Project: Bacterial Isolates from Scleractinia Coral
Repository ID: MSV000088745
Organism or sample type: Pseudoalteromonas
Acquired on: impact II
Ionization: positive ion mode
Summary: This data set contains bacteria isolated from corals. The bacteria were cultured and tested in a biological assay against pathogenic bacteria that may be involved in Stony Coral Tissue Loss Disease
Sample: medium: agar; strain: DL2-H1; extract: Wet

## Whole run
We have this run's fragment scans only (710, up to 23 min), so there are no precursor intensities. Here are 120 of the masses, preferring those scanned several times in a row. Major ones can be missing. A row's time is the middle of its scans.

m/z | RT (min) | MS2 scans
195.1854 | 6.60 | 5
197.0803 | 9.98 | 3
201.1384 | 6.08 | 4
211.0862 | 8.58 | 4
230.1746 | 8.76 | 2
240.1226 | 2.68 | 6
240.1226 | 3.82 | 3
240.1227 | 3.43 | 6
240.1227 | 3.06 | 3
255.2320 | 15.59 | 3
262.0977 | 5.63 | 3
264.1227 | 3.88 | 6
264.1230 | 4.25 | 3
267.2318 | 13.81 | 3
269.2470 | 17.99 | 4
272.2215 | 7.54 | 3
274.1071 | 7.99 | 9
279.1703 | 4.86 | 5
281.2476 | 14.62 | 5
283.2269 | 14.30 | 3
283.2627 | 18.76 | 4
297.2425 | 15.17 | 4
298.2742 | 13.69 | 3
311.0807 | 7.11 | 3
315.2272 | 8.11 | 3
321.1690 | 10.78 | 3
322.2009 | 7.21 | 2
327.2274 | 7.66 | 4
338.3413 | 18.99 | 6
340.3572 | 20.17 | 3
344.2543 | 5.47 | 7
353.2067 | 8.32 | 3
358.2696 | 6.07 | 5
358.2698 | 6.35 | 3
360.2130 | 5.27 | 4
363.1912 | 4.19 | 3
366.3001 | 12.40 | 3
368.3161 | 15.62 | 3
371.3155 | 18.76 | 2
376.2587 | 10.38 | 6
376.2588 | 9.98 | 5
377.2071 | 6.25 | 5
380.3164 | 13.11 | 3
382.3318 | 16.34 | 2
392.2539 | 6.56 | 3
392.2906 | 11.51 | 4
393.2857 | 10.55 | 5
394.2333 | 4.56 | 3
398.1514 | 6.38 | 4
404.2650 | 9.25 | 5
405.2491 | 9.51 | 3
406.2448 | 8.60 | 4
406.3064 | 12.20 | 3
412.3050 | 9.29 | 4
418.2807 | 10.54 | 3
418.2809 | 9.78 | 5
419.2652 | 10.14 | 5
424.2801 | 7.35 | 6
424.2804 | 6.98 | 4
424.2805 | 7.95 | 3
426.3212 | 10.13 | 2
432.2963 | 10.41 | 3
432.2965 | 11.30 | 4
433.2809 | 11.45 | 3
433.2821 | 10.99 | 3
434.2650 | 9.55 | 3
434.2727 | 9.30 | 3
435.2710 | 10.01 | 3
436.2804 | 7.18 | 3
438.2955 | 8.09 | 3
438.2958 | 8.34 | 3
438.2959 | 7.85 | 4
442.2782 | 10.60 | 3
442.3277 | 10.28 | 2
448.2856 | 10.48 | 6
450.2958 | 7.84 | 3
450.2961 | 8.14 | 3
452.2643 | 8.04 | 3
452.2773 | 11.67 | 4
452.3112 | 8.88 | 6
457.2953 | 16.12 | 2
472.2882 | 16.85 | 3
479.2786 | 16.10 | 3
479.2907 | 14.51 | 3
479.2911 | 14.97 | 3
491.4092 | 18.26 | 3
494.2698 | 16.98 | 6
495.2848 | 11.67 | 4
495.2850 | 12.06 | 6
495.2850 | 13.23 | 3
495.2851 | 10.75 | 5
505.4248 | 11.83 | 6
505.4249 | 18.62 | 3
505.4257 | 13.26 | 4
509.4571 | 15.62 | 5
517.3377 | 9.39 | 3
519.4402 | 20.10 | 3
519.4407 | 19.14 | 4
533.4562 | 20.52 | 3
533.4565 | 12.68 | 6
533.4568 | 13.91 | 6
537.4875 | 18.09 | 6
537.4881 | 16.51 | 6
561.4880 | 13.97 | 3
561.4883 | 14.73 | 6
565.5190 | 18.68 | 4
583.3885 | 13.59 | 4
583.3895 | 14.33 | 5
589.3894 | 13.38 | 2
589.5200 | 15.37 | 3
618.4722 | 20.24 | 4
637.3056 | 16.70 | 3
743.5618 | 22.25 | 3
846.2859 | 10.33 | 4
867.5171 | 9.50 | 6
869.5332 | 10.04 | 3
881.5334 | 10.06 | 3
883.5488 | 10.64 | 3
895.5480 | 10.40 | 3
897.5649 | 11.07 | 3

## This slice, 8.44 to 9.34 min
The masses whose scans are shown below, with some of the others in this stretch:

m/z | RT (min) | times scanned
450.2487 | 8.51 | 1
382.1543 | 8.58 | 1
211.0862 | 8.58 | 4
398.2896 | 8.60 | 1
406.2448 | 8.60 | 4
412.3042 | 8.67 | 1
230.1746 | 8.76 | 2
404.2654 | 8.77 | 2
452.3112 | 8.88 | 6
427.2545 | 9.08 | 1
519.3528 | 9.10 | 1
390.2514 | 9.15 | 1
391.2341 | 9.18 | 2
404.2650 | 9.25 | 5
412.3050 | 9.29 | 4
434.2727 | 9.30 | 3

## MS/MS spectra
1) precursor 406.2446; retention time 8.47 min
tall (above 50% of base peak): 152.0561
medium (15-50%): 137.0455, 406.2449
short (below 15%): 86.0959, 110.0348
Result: C20H32N5O4+; most likely C20H31N5O4 as [M+H]+. No structure assigned.
Chance of each structure for C20H31N5O4 [M+H]+: 0.47 CC(C)(C)CC12CCOC(C(n3cnc4c(=O)[nH]c(N)nc43)O1)C2OC(C)(C)C | 0.53 not listed
Annotated peaks: 406.2449 C20H32N5O4+ (precursor) | 152.0561 C5H6N5O+ | 137.0455 C5H5N4O+

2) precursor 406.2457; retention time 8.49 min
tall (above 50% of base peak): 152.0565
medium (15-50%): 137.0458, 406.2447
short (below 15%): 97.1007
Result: C20H32N5O4+; most likely C20H31N5O4 as [M+H]+. No structure assigned. This scan alone may not settle the call.
Chance of each structure for C20H31N5O4 [M+H]+: 0.34 CC(C)(C)CC12CCOC(C(n3cnc4c(=O)[nH]c(N)nc43)O1)C2OC(C)(C)C | 0.66 not listed
Annotated peaks: 406.2447 C20H32N5O4+ (precursor) | 152.0565 C5H6N5O+ | 137.0458 C5H5N4O+

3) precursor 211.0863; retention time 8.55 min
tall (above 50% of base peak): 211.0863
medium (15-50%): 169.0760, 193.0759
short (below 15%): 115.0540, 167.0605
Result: [M+H]+ of C13H10N2O, probably 1-acetyl beta carboline, CC(=O)c1nccc2c1[nH]c1ccccc12.
Chance of each structure for C13H10N2O [M+H]+: 0.74 1-acetyl beta carboline, CC(=O)c1nccc2c1[nH]c1ccccc12 | 0.05 1-(3H-benzo[e]benzimidazol-2-yl)ethanone, CC(=O)c1nc2c(ccc3ccccc32)[nH]1 | 0.21 not listed
Annotated peaks: 211.0863 C13H11N2O+ (precursor) | 193.0759 C13H9N2+ (H2O lost) | 169.0760 C11H9N2+ (C2H2O lost) | 167.0605 C11H7N2+ (C2H4O lost) | 115.0540 C9H7+ (C4H4N2O lost)

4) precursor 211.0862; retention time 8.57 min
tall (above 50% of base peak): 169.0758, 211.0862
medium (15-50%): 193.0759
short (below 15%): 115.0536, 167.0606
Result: [M+H]+ of C13H10N2O, probably 1-acetyl beta carboline, CC(=O)c1nccc2c1[nH]c1ccccc12.
Chance of each structure for C13H10N2O [M+H]+: 0.74 1-acetyl beta carboline, CC(=O)c1nccc2c1[nH]c1ccccc12 | 0.05 1-(3H-benzo[e]benzimidazol-2-yl)ethanone, CC(=O)c1nc2c(ccc3ccccc32)[nH]1 | 0.21 not listed
Annotated peaks: 211.0862 C13H11N2O+ (precursor) | 193.0759 C13H9N2+ (H2O lost) | 169.0758 C11H9N2+ (C2H2O lost) | 167.0606 C11H7N2+ (C2H4O lost) | 115.0536 C9H7+ (C4H4N2O lost)

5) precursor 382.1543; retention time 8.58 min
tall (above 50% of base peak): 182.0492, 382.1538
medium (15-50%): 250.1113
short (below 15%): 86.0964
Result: C16H24N5O4S+; most likely C16H23N5O4S as [M+H]+. No structure assigned.
Chance of each structure for C16H23N5O4S [M+H]+: 0.42 CSc1nc(NCC=C(C)C)c2ncn(C3OC(CO)C(O)C3O)c2n1 | 0.10 CSc1nc(NC=CC(C)C)c2ncn(C3OC(CO)C(O)C3O)c2n1 | 0.05 CSc1nc2c(NCC=C(C)C)ncnc2n1C1OC(CO)C(O)C1O | 0.43 not listed

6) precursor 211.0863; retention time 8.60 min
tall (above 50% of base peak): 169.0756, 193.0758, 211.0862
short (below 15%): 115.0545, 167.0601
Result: [M+H]+ of C13H10N2O, probably 1-acetyl beta carboline, CC(=O)c1nccc2c1[nH]c1ccccc12.
Chance of each structure for C13H10N2O [M+H]+: 0.74 1-acetyl beta carboline, CC(=O)c1nccc2c1[nH]c1ccccc12 | 0.05 1-(3H-benzo[e]benzimidazol-2-yl)ethanone, CC(=O)c1nc2c(ccc3ccccc32)[nH]1 | 0.21 not listed
Annotated peaks: 211.0862 C13H11N2O+ (precursor) | 193.0758 C13H9N2+ (H2O lost) | 169.0756 C11H9N2+ (C2H2O lost) | 167.0601 C11H7N2+ (C2H4O lost) | 115.0545 C9H7+ (C4H4N2O lost)

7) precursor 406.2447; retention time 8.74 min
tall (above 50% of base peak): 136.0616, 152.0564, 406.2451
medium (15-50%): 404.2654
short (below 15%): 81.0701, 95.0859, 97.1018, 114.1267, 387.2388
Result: C20H32N5O4+; most likely C20H31N5O4 as [M+H]+. No structure assigned. This scan alone may not settle the call.
Chance of each structure for C20H31N5O4 [M+H]+: 0.18 O=C(O)CCCCCCCCCCCCCC(=O)Nc1nc2[nH]cnc2c(=O)[nH]1 (in silico) | 0.82 not listed
Annotated peaks: 406.2451 C20H32N5O4+ (precursor) | 152.0564 C5H6N5O+ | 136.0616 C5H6N5+ | 114.1267 C7H16N+ | 97.1018 C7H13+

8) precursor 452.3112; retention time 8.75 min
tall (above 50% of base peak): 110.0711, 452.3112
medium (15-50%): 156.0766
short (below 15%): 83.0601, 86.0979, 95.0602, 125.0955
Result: Composition C24H42N3O5+; not identified further. Class: Carboxylic acids and derivatives. This scan alone may not settle the call.
Annotated peaks: 452.3112 C24H42N3O5+ (precursor) | 156.0766 C6H10N3O2+ | 125.0955 C8H13O+ | 110.0711 C5H8N3+ | 95.0602 C5H7N2+ | 83.0601 C4H7N2+

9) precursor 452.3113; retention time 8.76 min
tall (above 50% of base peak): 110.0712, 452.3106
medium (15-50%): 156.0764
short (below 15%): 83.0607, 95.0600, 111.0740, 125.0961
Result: Composition C24H42N3O5+; not identified further. Class: Carboxylic acids and derivatives. This scan alone may not settle the call.
Annotated peaks: 452.3106 C24H42N3O5+ (precursor) | 156.0764 C6H10N3O2+ | 125.0961 C8H13O+ | 110.0712 C5H8N3+ | 95.0600 C5H7N2+

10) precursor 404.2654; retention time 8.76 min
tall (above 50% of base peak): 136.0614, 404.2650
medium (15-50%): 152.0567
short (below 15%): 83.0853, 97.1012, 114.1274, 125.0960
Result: C21H34N5O3+; most likely C21H33N5O3 as [M+H]+. No structure assigned. Class: Imidazopyrimidines.
Chance of each structure for C21H33N5O3 [M+H]+: 0.15 O=C(O)CCCCCCCCCCCCCCC(=O)Nc1ncnc2nc[nH]c12 (in silico) | 0.07 CCCCCCCCCCC(=O)Nc1ncnc2c1ncn2C1CCC(CO)O1 | 0.78 not listed
Annotated peaks: 404.2650 C21H34N5O3+ (precursor) | 152.0567 C5H6N5O+ | 136.0614 C5H6N5+ | 125.0960 C8H13O+ | 114.1274 C7H16N+ | 97.1012 C7H13+

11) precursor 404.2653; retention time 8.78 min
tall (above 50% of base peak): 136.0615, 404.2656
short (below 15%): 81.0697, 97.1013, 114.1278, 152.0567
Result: C21H34N5O3+; most likely C21H33N5O3 as [M+H]+. No structure assigned. Class: Imidazopyrimidines.
Chance of each structure for C21H33N5O3 [M+H]+: 0.15 O=C(O)CCCCCCCCCCCCCCC(=O)Nc1ncnc2nc[nH]c12 (in silico) | 0.07 CCCCCCCCCCC(=O)Nc1ncnc2c1ncn2C1CCC(CO)O1 | 0.78 not listed
Annotated peaks: 404.2656 C21H34N5O3+ (precursor) | 152.0567 C5H6N5O+ | 136.0615 C5H6N5+ | 114.1278 C7H16N+ | 97.1013 C7H13+

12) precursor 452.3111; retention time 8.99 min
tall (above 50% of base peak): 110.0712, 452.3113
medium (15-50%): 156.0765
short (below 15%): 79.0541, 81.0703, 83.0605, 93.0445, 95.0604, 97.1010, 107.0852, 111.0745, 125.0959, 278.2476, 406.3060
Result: C24H42N3O5+; most likely C24H41N3O5 as [M+H]+. No structure assigned. Class: Carboxylic acids and derivatives.
Chance of each structure for C24H41N3O5 [M+H]+: 0.09 O=C(O)CCCCCCCCCCCCCCCCC(=O)NC(Cc1cnc[nH]1)C(=O)O (in silico) | 0.05 O=C(CCCCCCCC1OC1CCCCCCCCO)NC(Cc1cnc[nH]1)C(=O)O (in silico) | 0.86 not listed
Annotated peaks: 452.3113 C24H42N3O5+ (precursor) | 406.3060 C23H40N3O3+ (CH2O2 lost) | 278.2476 C18H32NO+ (C6H10N2O4 lost) | 156.0765 C6H10N3O2+ | 125.0959 C8H13O+ | 110.0712 C5H8N3+ | 107.0852 C8H11+ | 97.1010 C7H13+ | 95.0604 C5H7N2+ | 83.0605 C4H7N2+

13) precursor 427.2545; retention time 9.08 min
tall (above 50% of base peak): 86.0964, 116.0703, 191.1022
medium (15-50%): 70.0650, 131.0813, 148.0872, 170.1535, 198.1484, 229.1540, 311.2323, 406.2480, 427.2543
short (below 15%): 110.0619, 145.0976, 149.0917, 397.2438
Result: Formula candidates: C20H35N4O6+ 0.16. Low-mass fragments fit 131.0813 C5H11N2O2+, 116.0703 C5H10NO2+, 86.0964 C5H12N+, 70.0650 C4H8N+.

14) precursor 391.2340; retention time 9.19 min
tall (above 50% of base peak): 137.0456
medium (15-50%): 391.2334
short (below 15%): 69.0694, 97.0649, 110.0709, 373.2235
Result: Formula candidates: C20H31N4O4+ 0.55. The first would be C20H30N4O4 as [M+H]+. If C20H31N4O4+: assigned product ions: 373.2235 C20H29N4O3+, 137.0456 C5H5N4O+, 110.0709 C5H8N3+.

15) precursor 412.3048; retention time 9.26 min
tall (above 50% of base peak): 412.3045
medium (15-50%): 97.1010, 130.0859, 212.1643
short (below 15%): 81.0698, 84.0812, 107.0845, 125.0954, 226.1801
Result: Formula candidates: C23H42NO5+ 0.83. If C23H42NO5+: fragment formulas: 226.1801 C13H24NO2+, 212.1643 C12H22NO2+, 130.0859 C6H12NO2+, 125.0954 C8H13O+, 107.0845 C8H11+, 97.1010 C7H13+, 84.0812 C5H10N+, 81.0698 C6H9+.

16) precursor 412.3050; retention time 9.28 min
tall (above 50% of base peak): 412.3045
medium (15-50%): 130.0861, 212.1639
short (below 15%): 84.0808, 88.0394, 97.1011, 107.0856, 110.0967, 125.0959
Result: Formula candidates: C23H42NO5+ 0.85. If C23H42NO5+: peaks explained: 212.1639 C12H22NO2+, 130.0861 C6H12NO2+, 125.0959 C8H13O+, 110.0967 C7H12N+, 107.0856 C8H11+, 97.1011 C7H13+, 88.0394 C3H6NO2+, 84.0808 C5H10N+.

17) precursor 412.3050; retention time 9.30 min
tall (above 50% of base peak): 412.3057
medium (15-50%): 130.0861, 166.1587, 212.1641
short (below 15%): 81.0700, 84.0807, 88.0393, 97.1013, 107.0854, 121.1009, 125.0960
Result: Formula candidates: C23H42NO5+ 0.85. If C23H42NO5+: fragment formulas: 212.1641 C12H22NO2+, 166.1587 C11H20N+, 130.0861 C6H12NO2+, 125.0960 C8H13O+, 107.0854 C8H11+, 97.1013 C7H13+, 88.0393 C3H6NO2+, 84.0807 C5H10N+, 81.0700 C6H9+.

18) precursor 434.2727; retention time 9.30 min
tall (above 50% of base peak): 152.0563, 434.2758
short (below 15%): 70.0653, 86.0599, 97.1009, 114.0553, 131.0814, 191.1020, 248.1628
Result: Low-mass fragments fit 131.0814 C5H11N2O2+, 86.0599 C4H8NO+.

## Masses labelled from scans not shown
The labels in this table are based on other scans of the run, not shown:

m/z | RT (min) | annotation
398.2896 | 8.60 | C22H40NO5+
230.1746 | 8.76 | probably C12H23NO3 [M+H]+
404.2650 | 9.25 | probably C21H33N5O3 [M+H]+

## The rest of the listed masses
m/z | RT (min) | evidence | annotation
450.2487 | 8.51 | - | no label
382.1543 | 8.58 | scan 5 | probably C16H23N5O4S [M+H]+
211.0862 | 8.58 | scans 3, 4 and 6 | likely 1-acetyl beta carboline, C13H10N2O [M+H]+
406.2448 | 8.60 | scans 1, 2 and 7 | probably C20H31N5O4 [M+H]+
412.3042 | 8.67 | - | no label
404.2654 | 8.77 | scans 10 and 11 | probably C21H33N5O3 [M+H]+
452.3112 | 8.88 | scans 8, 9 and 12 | probably C24H41N3O5 [M+H]+
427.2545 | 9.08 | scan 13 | no label
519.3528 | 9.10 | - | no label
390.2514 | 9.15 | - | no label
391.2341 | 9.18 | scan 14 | no label
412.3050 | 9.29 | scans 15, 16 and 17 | no label
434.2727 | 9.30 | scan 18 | no label